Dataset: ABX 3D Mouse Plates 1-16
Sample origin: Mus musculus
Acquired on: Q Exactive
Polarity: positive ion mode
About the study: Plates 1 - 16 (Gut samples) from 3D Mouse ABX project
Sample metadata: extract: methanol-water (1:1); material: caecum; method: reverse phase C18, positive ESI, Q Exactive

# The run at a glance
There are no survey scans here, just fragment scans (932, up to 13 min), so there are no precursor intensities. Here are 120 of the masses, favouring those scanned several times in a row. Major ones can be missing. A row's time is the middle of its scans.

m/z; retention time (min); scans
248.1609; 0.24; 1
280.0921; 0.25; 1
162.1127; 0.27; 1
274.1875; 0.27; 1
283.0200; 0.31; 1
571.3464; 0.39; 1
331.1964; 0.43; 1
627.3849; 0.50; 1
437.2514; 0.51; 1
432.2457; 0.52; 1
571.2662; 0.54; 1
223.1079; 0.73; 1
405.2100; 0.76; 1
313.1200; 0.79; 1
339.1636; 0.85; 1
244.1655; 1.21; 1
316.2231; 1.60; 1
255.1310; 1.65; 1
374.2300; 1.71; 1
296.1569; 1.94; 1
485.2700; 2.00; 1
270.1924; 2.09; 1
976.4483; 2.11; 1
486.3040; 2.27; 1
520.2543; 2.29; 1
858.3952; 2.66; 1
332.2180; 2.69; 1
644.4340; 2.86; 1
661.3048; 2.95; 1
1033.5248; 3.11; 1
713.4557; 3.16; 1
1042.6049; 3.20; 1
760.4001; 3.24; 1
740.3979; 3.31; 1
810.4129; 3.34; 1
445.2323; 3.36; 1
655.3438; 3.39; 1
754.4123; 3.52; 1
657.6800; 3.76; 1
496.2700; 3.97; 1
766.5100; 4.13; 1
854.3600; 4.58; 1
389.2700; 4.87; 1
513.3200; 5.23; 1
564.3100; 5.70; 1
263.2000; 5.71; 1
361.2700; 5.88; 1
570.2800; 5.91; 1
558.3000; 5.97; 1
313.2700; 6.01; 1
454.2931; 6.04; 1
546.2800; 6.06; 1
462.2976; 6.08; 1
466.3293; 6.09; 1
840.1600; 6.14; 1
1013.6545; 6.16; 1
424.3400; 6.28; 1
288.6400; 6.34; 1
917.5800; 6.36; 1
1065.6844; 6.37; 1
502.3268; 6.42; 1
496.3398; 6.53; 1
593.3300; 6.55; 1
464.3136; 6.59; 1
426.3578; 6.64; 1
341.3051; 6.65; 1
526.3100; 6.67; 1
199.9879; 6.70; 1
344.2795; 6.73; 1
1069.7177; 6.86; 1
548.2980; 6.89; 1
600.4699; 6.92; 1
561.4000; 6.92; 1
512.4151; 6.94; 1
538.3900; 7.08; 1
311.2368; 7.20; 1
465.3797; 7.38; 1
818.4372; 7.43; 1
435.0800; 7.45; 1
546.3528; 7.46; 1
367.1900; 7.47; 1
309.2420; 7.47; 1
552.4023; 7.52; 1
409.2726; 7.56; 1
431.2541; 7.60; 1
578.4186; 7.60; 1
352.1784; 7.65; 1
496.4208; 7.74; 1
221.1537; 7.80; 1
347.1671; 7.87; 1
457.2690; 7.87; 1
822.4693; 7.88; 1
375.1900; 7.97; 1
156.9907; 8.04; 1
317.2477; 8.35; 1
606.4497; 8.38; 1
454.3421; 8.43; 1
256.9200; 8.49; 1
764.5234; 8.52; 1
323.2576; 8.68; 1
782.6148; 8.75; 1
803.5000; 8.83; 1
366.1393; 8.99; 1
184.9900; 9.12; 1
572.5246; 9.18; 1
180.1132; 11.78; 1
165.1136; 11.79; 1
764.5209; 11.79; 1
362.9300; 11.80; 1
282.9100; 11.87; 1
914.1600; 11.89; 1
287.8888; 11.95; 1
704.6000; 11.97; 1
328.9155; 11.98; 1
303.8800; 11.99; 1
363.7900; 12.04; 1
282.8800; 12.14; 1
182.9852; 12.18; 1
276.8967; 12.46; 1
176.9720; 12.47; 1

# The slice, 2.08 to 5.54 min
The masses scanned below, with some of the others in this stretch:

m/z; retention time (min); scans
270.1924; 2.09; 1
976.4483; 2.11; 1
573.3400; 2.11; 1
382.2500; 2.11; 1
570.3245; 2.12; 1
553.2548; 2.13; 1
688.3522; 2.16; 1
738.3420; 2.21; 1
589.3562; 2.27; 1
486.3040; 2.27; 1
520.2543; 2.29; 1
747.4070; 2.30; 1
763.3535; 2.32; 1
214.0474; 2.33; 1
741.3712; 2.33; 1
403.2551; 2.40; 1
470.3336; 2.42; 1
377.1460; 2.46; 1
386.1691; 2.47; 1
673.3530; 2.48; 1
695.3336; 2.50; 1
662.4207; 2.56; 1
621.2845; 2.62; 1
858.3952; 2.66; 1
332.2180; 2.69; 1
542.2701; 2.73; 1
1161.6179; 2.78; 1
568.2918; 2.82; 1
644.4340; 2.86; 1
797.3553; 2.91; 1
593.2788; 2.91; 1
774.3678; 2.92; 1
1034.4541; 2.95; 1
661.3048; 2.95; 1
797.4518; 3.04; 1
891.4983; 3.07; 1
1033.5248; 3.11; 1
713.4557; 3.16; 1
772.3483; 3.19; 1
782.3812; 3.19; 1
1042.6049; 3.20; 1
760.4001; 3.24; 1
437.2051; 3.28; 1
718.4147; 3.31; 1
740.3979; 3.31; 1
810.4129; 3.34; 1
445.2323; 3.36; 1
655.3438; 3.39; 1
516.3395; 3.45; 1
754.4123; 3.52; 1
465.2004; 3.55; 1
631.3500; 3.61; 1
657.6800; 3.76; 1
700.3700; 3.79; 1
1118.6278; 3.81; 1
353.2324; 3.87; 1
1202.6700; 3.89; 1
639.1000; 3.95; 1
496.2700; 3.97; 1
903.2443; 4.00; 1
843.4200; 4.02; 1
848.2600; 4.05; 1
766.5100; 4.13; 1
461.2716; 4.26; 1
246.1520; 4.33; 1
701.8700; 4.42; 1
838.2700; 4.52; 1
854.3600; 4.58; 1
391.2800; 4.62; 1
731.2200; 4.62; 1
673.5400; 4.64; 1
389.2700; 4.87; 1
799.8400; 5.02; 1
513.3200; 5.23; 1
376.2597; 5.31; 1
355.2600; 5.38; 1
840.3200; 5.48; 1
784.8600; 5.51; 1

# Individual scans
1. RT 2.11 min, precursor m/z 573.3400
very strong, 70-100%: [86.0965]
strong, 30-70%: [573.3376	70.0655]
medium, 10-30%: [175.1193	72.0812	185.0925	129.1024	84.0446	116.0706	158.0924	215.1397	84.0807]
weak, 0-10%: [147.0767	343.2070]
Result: Low-mass fragments fit 158.0924 C6H12N3O2+, 147.0767 C5H11N2O3+, 129.1024 C6H13N2O+, 116.0706 C5H10NO2+, 86.0965 C5H12N+, 84.0807 C5H10N+, 84.0446 C4H6NO+, 72.0812 C4H10N+, 70.0655 C4H8N+. Commonly read as 86.0965 (leucine or isoleucine immonium), 70.0655 (proline immonium), though other structures fit. Formula: undetermined. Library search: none.

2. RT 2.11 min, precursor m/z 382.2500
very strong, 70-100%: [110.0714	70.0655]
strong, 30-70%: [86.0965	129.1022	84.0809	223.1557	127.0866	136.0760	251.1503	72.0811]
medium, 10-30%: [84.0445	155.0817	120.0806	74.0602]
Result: Low-mass fragments fit 155.0817 C7H11N2O2+, 136.0760 C8H10NO+, 129.1022 C6H13N2O+, 127.0866 C6H11N2O+, 120.0806 C8H10N+, 110.0714 C5H8N3+, 86.0965 C5H12N+, 84.0809 C5H10N+, 84.0445 C4H6NO+, 74.0602 C3H8NO+, 72.0811 C4H10N+, 70.0655 C4H8N+. Commonly read as 136.0760 (tyrosine immonium), 120.0806 (phenylalanine immonium), 110.0714 (histidine immonium), though other structures fit. Formula: undetermined. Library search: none.

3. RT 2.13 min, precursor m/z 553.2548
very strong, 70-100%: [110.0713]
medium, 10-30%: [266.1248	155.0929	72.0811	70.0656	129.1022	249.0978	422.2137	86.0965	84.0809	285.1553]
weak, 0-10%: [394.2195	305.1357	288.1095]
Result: Best ion formula, uncertain: C23H37N8O6S+.
Annotated peaks:
  394.2195: C17H28N7O4+
  285.1553: C12H21N4O4+
  266.1248: C11H16N5O3+
  249.0978: C11H13N4O3+
  155.0929: C6H11N4O+
  129.1022: C6H13N2O+
  110.0713: C5H8N3+
  86.0965: C5H12N+
  84.0809: C5H10N+
  72.0811: C4H10N+
  70.0656: C4H8N+

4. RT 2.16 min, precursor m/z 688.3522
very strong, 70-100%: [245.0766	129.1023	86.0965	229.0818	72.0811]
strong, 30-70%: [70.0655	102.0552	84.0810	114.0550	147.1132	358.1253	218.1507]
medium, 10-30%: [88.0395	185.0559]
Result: Best ion formula, uncertain: C29H50N7O12+.
Annotated peaks:
  245.0766: C9H13N2O6+
  229.0818: C9H13N2O5+
  218.1507: C9H20N3O3+
  185.0559: C7H9N2O4+
  147.1132: C6H15N2O2+
  129.1023: C6H13N2O+
  114.0550: C5H8NO2+
  102.0552: C4H8NO2+
  88.0395: C3H6NO2+
  86.0965: C5H12N+
  84.0810: C5H10N+
  72.0811: C4H10N+
  70.0655: C4H8N+

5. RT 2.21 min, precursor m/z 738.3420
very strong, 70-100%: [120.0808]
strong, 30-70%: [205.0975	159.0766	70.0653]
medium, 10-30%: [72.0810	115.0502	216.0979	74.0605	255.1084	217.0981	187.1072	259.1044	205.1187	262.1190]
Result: Low-mass fragments fit 159.0766 C6H11N2O3+, 120.0808 C8H10N+, 115.0502 C4H7N2O2+, 74.0605 C3H8NO+, 72.0810 C4H10N+, 70.0653 C4H8N+. Commonly read as 120.0808 (phenylalanine immonium), 70.0653 (proline immonium), though other structures fit. Formula: undetermined. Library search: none.

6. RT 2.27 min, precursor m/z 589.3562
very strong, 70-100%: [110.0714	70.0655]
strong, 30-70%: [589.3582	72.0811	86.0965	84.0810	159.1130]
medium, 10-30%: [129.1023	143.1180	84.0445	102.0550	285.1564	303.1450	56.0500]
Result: Low-mass fragments fit 159.1130 C7H15N2O2+, 143.1180 C7H15N2O+, 129.1023 C6H13N2O+, 110.0714 C5H8N3+, 102.0550 C4H8NO2+, 86.0965 C5H12N+, 84.0810 C5H10N+, 84.0445 C4H6NO+, 72.0811 C4H10N+, 70.0655 C4H8N+, 56.0500 C3H6N+. Commonly read as 110.0714 (histidine immonium), 86.0965 (leucine or isoleucine immonium), 84.0810 (lysine or pipecolate immonium), though other structures fit. Formula candidates: C26H49N6O9+, score 0.14. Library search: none.

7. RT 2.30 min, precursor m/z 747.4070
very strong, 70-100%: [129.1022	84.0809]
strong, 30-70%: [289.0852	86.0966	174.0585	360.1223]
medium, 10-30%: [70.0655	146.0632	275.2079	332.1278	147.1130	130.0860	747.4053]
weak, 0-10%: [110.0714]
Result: Likely formula C32H58N8O10S ([M+H]+, ion C32H59N8O10S+). Class: Polypeptides.
Annotated peaks:
  747.4053: C32H59N8O10S+ precursor
  275.2079: C12H27N4O3+
  174.0585: C7H12NO2S+
  147.1130: C6H15N2O2+
  146.0632: C6H12NOS+
  130.0860: C6H12NO2+
  129.1022: C6H13N2O+
  110.0714: C5H8N3+
  86.0966: C5H12N+
  84.0809: C5H10N+
  70.0655: C4H8N+

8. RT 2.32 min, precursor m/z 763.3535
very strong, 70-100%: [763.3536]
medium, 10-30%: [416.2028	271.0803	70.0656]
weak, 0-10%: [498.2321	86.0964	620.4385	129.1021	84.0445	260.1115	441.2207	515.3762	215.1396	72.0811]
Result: Likely formula C31H52N10O9S ([M+Na]+, ion C31H52N10NaO9S+). Another ion of the same compound would help confirm this.
Annotated peaks:
  763.3536: C31H52N10NaO9S+ precursor
  215.1396: C10H19N2O3+
  129.1021: C6H13N2O+
  86.0964: C5H12N+
  84.0445: C4H6NO+
  72.0811: C4H10N+
  70.0656: C4H8N+

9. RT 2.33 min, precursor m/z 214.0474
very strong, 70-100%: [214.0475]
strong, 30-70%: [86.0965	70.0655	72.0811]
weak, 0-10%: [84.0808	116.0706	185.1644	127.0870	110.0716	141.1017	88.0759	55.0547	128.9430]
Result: Best ion formula, uncertain: C10H9NNaO3+. The call may need more than this one scan.

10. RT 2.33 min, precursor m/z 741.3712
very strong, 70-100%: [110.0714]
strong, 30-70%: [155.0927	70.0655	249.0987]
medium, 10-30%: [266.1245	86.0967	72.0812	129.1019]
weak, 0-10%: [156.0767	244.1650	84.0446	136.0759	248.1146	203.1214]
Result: Elutes with scan 8, and the two masses fit one molecule, C31H52N10O9S, as [M+Na]+ there and [M+H]+ here. That would make the ion C31H53N10O9S+.
Annotated peaks:
  248.1146: C11H14N5O2+
  244.1650: C11H22N3O3+
  203.1214: C9H19N2OS+
  156.0767: C6H10N3O2+
  155.0927: C6H11N4O+
  136.0759: C8H10NO+
  129.1019: C6H13N2O+
  110.0714: C5H8N3+
  86.0967: C5H12N+
  84.0446: C4H6NO+
  72.0812: C4H10N+
  70.0655: C4H8N+

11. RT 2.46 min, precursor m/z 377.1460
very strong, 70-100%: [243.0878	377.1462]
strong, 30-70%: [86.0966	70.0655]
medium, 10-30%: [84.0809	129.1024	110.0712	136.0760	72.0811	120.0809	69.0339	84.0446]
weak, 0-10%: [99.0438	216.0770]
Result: [M+H]+ of C17H20N4O6, probably Riboflavin, Cc1cc2nc3c(=O)[nH]c(=O)nc-3n(CC(O)C(O)C(O)CO)c2cc1C.
Structure candidates for C17H20N4O6 [M+H]+, most likely first:
  Riboflavin, Cc1cc2nc3c(=O)[nH]c(=O)nc-3n(CC(O)C(O)C(O)CO)c2cc1C 0.87
  not listed 0.13
Annotated peaks:
  377.1462: C17H21N4O6+ precursor
  243.0878: C12H11N4O2+ (*n1c2nc(=O)[nH]c(=O)c-2nc2cc(C)c(C)cc21)
  216.0770: C11H10N3O2+
  136.0760: C8H10NO+
  129.1024: C6H13N2O+
  120.0809: C8H10N+
  110.0712: C5H8N3+
  99.0438: C5H7O2+
  86.0966: C5H12N+
  84.0809: C5H10N+
  84.0446: C4H6NO+
  72.0811: C4H10N+
  70.0655: C4H8N+
  69.0339: C4H5O+

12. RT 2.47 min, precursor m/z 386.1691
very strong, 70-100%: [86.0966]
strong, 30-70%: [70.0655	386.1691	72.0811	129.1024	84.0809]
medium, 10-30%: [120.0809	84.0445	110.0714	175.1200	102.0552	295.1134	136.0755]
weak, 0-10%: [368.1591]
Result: Best ion formula, uncertain: C20H24N3O5+. Another ion of the same compound would help confirm this.
Annotated peaks:
  386.1691: C20H24N3O5+ precursor
  368.1591: C20H22N3O4+
  136.0755: C8H10NO+
  129.1024: C6H13N2O+
  120.0809: C8H10N+
  110.0714: C5H8N3+
  102.0552: C4H8NO2+
  86.0966: C5H12N+
  84.0809: C5H10N+
  84.0445: C4H6NO+
  72.0811: C4H10N+
  70.0655: C4H8N+

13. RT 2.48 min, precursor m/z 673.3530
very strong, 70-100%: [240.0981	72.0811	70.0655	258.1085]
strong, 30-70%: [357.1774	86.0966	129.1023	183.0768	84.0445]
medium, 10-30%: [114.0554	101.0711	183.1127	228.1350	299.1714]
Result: Likely formula C28H48N8O11 ([M+H]+, ion C28H49N8O11+).
Annotated peaks:
  258.1085: C10H16N3O5+
  240.0981: C10H14N3O4+
  228.1350: C10H18N3O3+
  183.1127: C9H15N2O2+
  183.0768: C8H11N2O3+
  129.1023: C6H13N2O+
  114.0554: C5H8NO2+
  101.0711: C4H9N2O+
  86.0966: C5H12N+
  84.0445: C4H6NO+
  72.0811: C4H10N+
  70.0655: C4H8N+

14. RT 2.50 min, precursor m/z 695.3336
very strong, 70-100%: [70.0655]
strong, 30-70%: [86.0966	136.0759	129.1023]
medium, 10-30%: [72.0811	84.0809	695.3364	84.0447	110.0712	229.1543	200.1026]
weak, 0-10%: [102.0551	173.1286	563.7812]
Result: Elutes with scan 13, and the two masses fit one molecule, C28H48N8O11, as [M+H]+ there and [M+Na]+ here. That would make the ion C28H48N8NaO11+.
Annotated peaks:
  695.3364: C28H48N8NaO11+ precursor
  229.1543: C11H21N2O3+
  200.1026: C8H14N3O3+
  173.1286: C8H17N2O2+
  136.0759: C8H10NO+
  129.1023: C6H13N2O+
  110.0712: C5H8N3+
  102.0551: C4H8NO2+
  86.0966: C5H12N+
  84.0809: C5H10N+
  84.0447: C4H6NO+
  72.0811: C4H10N+
  70.0655: C4H8N+

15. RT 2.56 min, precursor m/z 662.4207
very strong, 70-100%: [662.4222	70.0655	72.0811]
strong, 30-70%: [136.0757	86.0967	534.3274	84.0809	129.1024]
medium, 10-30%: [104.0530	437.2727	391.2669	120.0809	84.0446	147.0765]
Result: Best ion formula, uncertain: C31H57N7NaO7+.
Annotated peaks:
  662.4222: C31H57N7NaO7+ precursor
  147.0765: C5H11N2O3+
  136.0757: C8H10NO+
  129.1024: C6H13N2O+
  120.0809: C8H10N+
  86.0967: C5H12N+
  84.0809: C5H10N+
  84.0446: C4H6NO+
  72.0811: C4H10N+
  70.0655: C4H8N+

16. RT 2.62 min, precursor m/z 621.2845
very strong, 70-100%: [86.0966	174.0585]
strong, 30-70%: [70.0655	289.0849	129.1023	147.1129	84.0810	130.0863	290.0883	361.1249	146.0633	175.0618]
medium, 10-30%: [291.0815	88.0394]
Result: Best ion formula, uncertain: C26H42N6NaO10+. Another ion of the same compound would help confirm this.
Annotated peaks:
  147.1129: C6H15N2O2+
  130.0863: C6H12NO2+
  129.1023: C6H13N2O+
  88.0394: C3H6NO2+
  86.0966: C5H12N+
  84.0810: C5H10N+
  70.0655: C4H8N+

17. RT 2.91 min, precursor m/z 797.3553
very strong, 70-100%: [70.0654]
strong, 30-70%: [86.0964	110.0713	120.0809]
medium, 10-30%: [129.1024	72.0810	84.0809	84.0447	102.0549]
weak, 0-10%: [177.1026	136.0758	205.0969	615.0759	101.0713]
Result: Low-mass fragments fit 136.0758 C8H10NO+, 129.1024 C6H13N2O+, 120.0809 C8H10N+, 110.0713 C5H8N3+, 102.0549 C4H8NO2+, 101.0713 C4H9N2O+, 86.0964 C5H12N+, 84.0809 C5H10N+, 84.0447 C4H6NO+, 72.0810 C4H10N+, 70.0654 C4H8N+. Commonly read as 120.0809 (phenylalanine immonium), 110.0713 (histidine immonium), 86.0964 (leucine or isoleucine immonium), though other structures fit. Formula: undetermined. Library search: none.

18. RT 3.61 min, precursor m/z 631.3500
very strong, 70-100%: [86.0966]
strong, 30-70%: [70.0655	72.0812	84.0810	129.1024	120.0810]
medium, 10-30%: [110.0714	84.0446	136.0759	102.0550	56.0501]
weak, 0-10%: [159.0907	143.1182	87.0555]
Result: Low-mass fragments fit 143.1182 C7H15N2O+, 136.0759 C8H10NO+, 129.1024 C6H13N2O+, 120.0810 C8H10N+, 110.0714 C5H8N3+, 102.0550 C4H8NO2+, 87.0555 C3H7N2O+, 86.0966 C5H12N+, 84.0810 C5H10N+, 84.0446 C4H6NO+, 72.0812 C4H10N+, 70.0655 C4H8N+, 56.0501 C3H6N+. Commonly read as 136.0759 (tyrosine immonium), 120.0810 (phenylalanine immonium), 110.0714 (histidine immonium), though other structures fit. Formula: undetermined. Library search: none.

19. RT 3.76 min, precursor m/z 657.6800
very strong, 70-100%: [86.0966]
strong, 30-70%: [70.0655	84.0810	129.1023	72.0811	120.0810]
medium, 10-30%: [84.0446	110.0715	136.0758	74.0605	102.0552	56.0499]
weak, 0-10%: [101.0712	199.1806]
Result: Low-mass fragments fit 136.0758 C8H10NO+, 129.1023 C6H13N2O+, 120.0810 C8H10N+, 110.0715 C5H8N3+, 102.0552 C4H8NO2+, 101.0712 C4H9N2O+, 86.0966 C5H12N+, 84.0810 C5H10N+, 84.0446 C4H6NO+, 74.0605 C3H8NO+, 72.0811 C4H10N+, 70.0655 C4H8N+, 56.0499 C3H6N+. Commonly read as 136.0758 (tyrosine immonium), 120.0810 (phenylalanine immonium), 110.0715 (histidine immonium), though other structures fit. Formula: undetermined. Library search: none.

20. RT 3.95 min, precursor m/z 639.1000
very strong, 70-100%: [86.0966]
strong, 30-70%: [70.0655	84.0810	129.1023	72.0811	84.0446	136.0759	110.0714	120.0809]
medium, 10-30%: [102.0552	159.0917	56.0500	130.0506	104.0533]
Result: Low-mass fragments fit 159.0917 C10H11N2+, 136.0759 C8H10NO+, 130.0506 C5H8NO3+, 129.1023 C6H13N2O+, 120.0809 C8H10N+, 110.0714 C5H8N3+, 102.0552 C4H8NO2+, 86.0966 C5H12N+, 84.0810 C5H10N+, 84.0446 C4H6NO+, 72.0811 C4H10N+, 70.0655 C4H8N+, 56.0500 C3H6N+. Commonly read as 159.0917 (tryptophan immonium), 136.0759 (tyrosine immonium), 120.0809 (phenylalanine immonium), though other structures fit. Formula: undetermined. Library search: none.

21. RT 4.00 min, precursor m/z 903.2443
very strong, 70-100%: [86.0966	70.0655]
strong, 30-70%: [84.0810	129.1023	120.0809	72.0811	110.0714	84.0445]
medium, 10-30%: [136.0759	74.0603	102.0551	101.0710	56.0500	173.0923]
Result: Low-mass fragments fit 173.0923 C7H13N2O3+, 136.0759 C8H10NO+, 129.1023 C6H13N2O+, 120.0809 C8H10N+, 110.0714 C5H8N3+, 102.0551 C4H8NO2+, 101.0710 C4H9N2O+, 86.0966 C5H12N+, 84.0810 C5H10N+, 84.0445 C4H6NO+, 74.0603 C3H8NO+, 72.0811 C4H10N+, 70.0655 C4H8N+, 56.0500 C3H6N+. Commonly read as 136.0759 (tyrosine immonium), 120.0809 (phenylalanine immonium), 110.0714 (histidine immonium), though other structures fit. Formula: undetermined. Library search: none.

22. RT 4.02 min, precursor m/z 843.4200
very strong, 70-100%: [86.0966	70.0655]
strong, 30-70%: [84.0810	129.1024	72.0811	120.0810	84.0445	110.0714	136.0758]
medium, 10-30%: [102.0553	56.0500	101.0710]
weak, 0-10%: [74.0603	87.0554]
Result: Low-mass fragments fit 136.0758 C8H10NO+, 129.1024 C6H13N2O+, 120.0810 C8H10N+, 110.0714 C5H8N3+, 102.0553 C4H8NO2+, 101.0710 C4H9N2O+, 87.0554 C3H7N2O+, 86.0966 C5H12N+, 84.0810 C5H10N+, 84.0445 C4H6NO+, 74.0603 C3H8NO+, 72.0811 C4H10N+, 70.0655 C4H8N+, 56.0500 C3H6N+. Commonly read as 136.0758 (tyrosine immonium), 120.0810 (phenylalanine immonium), 110.0714 (histidine immonium), though other structures fit. Formula: undetermined. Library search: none.

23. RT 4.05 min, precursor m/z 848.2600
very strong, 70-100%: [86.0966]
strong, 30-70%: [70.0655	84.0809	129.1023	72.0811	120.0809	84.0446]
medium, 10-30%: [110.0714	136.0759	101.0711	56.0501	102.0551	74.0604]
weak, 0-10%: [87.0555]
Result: Low-mass fragments fit 136.0759 C8H10NO+, 129.1023 C6H13N2O+, 120.0809 C8H10N+, 110.0714 C5H8N3+, 102.0551 C4H8NO2+, 101.0711 C4H9N2O+, 87.0555 C3H7N2O+, 86.0966 C5H12N+, 84.0809 C5H10N+, 84.0446 C4H6NO+, 74.0604 C3H8NO+, 72.0811 C4H10N+, 70.0655 C4H8N+, 56.0501 C3H6N+. Commonly read as 136.0759 (tyrosine immonium), 120.0809 (phenylalanine immonium), 110.0714 (histidine immonium), though other structures fit. Formula: undetermined. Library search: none.

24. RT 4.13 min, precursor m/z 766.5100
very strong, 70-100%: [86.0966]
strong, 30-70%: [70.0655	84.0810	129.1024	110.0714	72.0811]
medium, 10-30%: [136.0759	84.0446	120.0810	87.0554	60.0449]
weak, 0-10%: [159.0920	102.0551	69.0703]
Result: Low-mass fragments fit 159.0920 C10H11N2+, 136.0759 C8H10NO+, 129.1024 C6H13N2O+, 120.0810 C8H10N+, 110.0714 C5H8N3+, 102.0551 C4H8NO2+, 87.0554 C3H7N2O+, 86.0966 C5H12N+, 84.0810 C5H10N+, 84.0446 C4H6NO+, 72.0811 C4H10N+, 70.0655 C4H8N+, 69.0703 C5H9+, 60.0449 C2H6NO+. Commonly read as 136.0759 (tyrosine immonium), 110.0714 (histidine immonium), 86.0966 (leucine or isoleucine immonium), though other structures fit. Formula: undetermined. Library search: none.

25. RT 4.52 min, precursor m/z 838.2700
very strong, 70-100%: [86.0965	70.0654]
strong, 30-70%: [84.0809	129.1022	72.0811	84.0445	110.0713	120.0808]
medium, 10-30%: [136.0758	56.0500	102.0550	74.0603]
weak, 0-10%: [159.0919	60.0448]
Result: Low-mass fragments fit 159.0919 C10H11N2+, 136.0758 C8H10NO+, 129.1022 C6H13N2O+, 120.0808 C8H10N+, 110.0713 C5H8N3+, 102.0550 C4H8NO2+, 86.0965 C5H12N+, 84.0809 C5H10N+, 84.0445 C4H6NO+, 74.0603 C3H8NO+, 72.0811 C4H10N+, 70.0654 C4H8N+, 60.0448 C2H6NO+, 56.0500 C3H6N+. Commonly read as 136.0758 (tyrosine immonium), 120.0808 (phenylalanine immonium), 110.0713 (histidine immonium), though other structures fit. Formula: undetermined. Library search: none.

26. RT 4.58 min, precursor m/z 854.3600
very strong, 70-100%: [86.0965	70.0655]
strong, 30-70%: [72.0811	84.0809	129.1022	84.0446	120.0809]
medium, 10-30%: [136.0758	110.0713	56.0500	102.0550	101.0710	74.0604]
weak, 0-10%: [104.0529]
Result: Low-mass fragments fit 136.0758 C8H10NO+, 129.1022 C6H13N2O+, 120.0809 C8H10N+, 110.0713 C5H8N3+, 102.0550 C4H8NO2+, 101.0710 C4H9N2O+, 86.0965 C5H12N+, 84.0809 C5H10N+, 84.0446 C4H6NO+, 74.0604 C3H8NO+, 72.0811 C4H10N+, 70.0655 C4H8N+, 56.0500 C3H6N+. Commonly read as 136.0758 (tyrosine immonium), 120.0809 (phenylalanine immonium), 110.0713 (histidine immonium), though other structures fit. Formula: undetermined. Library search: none.

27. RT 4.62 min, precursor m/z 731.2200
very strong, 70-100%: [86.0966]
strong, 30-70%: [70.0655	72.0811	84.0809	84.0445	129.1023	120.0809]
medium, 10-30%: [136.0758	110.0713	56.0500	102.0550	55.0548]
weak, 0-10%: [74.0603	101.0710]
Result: Low-mass fragments fit 136.0758 C8H10NO+, 129.1023 C6H13N2O+, 120.0809 C8H10N+, 110.0713 C5H8N3+, 102.0550 C4H8NO2+, 101.0710 C4H9N2O+, 86.0966 C5H12N+, 84.0809 C5H10N+, 84.0445 C4H6NO+, 74.0603 C3H8NO+, 72.0811 C4H10N+, 70.0655 C4H8N+, 56.0500 C3H6N+, 55.0548 C4H7+. Commonly read as 136.0758 (tyrosine immonium), 120.0809 (phenylalanine immonium), 110.0713 (histidine immonium), though other structures fit. Formula: undetermined. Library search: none.

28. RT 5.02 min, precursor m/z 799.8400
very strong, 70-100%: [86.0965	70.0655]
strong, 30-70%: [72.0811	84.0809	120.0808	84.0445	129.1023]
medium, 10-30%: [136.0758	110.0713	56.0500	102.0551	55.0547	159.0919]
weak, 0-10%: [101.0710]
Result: Low-mass fragments fit 159.0919 C10H11N2+, 136.0758 C8H10NO+, 129.1023 C6H13N2O+, 120.0808 C8H10N+, 110.0713 C5H8N3+, 102.0551 C4H8NO2+, 101.0710 C4H9N2O+, 86.0965 C5H12N+, 84.0809 C5H10N+, 84.0445 C4H6NO+, 72.0811 C4H10N+, 70.0655 C4H8N+, 56.0500 C3H6N+, 55.0547 C4H7+. Commonly read as 136.0758 (tyrosine immonium), 120.0808 (phenylalanine immonium), 110.0713 (histidine immonium), though other structures fit. Formula: undetermined. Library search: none.

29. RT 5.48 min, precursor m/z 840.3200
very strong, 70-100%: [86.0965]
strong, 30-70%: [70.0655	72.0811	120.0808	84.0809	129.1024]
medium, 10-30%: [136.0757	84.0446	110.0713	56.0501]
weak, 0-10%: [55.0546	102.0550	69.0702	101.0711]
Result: Low-mass fragments fit 136.0757 C8H10NO+, 129.1024 C6H13N2O+, 120.0808 C8H10N+, 110.0713 C5H8N3+, 102.0550 C4H8NO2+, 101.0711 C4H9N2O+, 86.0965 C5H12N+, 84.0809 C5H10N+, 84.0446 C4H6NO+, 72.0811 C4H10N+, 70.0655 C4H8N+, 69.0702 C5H9+, 56.0501 C3H6N+, 55.0546 C4H7+. Commonly read as 136.0757 (tyrosine immonium), 120.0808 (phenylalanine immonium), 110.0713 (histidine immonium), though other structures fit. Formula: undetermined. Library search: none.

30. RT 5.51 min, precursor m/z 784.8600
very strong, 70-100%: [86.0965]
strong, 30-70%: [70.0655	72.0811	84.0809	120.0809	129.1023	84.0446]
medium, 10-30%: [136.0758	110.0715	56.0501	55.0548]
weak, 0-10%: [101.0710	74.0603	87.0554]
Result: Low-mass fragments fit 136.0758 C8H10NO+, 129.1023 C6H13N2O+, 120.0809 C8H10N+, 110.0715 C5H8N3+, 101.0710 C4H9N2O+, 87.0554 C3H7N2O+, 86.0965 C5H12N+, 84.0809 C5H10N+, 84.0446 C4H6NO+, 74.0603 C3H8NO+, 72.0811 C4H10N+, 70.0655 C4H8N+, 56.0501 C3H6N+, 55.0548 C4H7+. Commonly read as 136.0758 (tyrosine immonium), 120.0809 (phenylalanine immonium), 110.0715 (histidine immonium), though other structures fit. Formula: undetermined. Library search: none.

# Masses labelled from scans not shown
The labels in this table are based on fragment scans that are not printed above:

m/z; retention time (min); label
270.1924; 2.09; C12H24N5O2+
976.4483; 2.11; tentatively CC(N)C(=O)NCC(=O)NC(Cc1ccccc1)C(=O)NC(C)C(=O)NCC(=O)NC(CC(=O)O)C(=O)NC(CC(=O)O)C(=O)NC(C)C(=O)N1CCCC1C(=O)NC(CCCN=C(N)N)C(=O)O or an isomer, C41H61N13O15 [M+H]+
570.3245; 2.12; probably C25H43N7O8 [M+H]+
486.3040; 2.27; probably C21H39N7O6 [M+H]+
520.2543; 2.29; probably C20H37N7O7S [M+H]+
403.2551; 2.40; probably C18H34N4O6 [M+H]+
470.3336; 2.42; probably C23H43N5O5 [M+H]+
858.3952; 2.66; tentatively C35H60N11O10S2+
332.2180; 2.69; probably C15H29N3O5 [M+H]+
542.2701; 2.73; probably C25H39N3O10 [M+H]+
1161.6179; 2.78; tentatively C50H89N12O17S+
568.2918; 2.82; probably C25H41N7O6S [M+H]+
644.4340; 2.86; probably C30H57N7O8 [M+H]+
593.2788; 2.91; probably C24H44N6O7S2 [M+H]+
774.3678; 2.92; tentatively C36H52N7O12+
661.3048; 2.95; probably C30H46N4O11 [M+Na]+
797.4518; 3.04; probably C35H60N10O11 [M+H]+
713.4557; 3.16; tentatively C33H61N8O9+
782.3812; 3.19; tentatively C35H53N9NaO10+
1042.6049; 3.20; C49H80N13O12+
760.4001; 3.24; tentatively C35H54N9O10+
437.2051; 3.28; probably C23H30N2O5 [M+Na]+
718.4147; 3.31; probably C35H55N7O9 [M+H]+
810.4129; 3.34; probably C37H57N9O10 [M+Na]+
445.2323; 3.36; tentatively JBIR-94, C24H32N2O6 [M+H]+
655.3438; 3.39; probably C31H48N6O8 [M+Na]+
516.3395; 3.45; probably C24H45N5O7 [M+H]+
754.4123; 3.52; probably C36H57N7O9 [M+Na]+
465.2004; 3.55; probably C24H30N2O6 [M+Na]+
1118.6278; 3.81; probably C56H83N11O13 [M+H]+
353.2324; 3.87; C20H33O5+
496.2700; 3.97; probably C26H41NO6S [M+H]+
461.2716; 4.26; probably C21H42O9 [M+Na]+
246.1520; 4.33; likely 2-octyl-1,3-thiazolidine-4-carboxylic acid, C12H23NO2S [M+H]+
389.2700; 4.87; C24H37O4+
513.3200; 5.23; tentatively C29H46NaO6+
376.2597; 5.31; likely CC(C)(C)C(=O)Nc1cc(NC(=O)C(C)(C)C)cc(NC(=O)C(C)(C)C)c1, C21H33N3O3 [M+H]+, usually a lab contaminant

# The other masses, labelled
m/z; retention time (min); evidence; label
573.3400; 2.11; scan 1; unassigned
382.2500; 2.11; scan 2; unassigned
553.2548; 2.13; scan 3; tentatively C23H37N8O6S+
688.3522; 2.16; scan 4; tentatively C29H50N7O12+
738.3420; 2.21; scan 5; unassigned
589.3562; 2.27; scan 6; unassigned
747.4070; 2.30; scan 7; probably C32H58N8O10S [M+H]+
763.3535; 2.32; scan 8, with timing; probably [M+Na]+ of the molecule that gives 741.3712 (C31H52N10O9S)
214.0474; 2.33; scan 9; tentatively C10H9NNaO3+
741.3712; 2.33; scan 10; probably C31H52N10O9S [M+H]+
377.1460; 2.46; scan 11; likely Riboflavin, C17H20N4O6 [M+H]+
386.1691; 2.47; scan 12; tentatively C20H24N3O5+
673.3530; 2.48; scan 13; probably C28H48N8O11 [M+H]+
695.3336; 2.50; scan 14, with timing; probably [M+Na]+ of the molecule that gives 673.3530 (C28H48N8O11)
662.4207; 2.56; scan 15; tentatively C31H57N7NaO7+
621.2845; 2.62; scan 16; tentatively C26H42N6NaO10+
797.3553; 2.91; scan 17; unassigned
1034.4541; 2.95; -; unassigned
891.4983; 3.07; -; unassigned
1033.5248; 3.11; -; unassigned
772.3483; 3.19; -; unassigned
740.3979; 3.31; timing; probably [M+Na]+ of the molecule that gives 718.4147 (C35H55N7O9)
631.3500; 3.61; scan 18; unassigned
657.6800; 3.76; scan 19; unassigned
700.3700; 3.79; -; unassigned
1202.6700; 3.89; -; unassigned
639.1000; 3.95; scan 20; unassigned
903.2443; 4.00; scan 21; unassigned
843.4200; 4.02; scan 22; unassigned
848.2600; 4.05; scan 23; unassigned
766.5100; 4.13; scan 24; unassigned
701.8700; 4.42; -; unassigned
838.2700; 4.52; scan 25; unassigned
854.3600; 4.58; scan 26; unassigned
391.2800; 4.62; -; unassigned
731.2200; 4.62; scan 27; unassigned
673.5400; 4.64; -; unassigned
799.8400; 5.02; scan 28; unassigned
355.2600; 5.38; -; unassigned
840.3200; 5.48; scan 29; unassigned
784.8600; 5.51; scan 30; unassigned

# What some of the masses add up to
- At 2.33 min, 2 masses probably come from one molecule, C31H52N10O9S: 741.3712 [M+H]+ and 763.3535 [M+Na]+.
- At 2.48 min, 2 masses probably come from one molecule, C28H48N8O11: 673.3530 [M+H]+ and 695.3336 [M+Na]+.
- At 3.31 min, 2 masses probably come from one molecule, C35H55N7O9: 718.4147 [M+H]+ and 740.3979 [M+Na]+.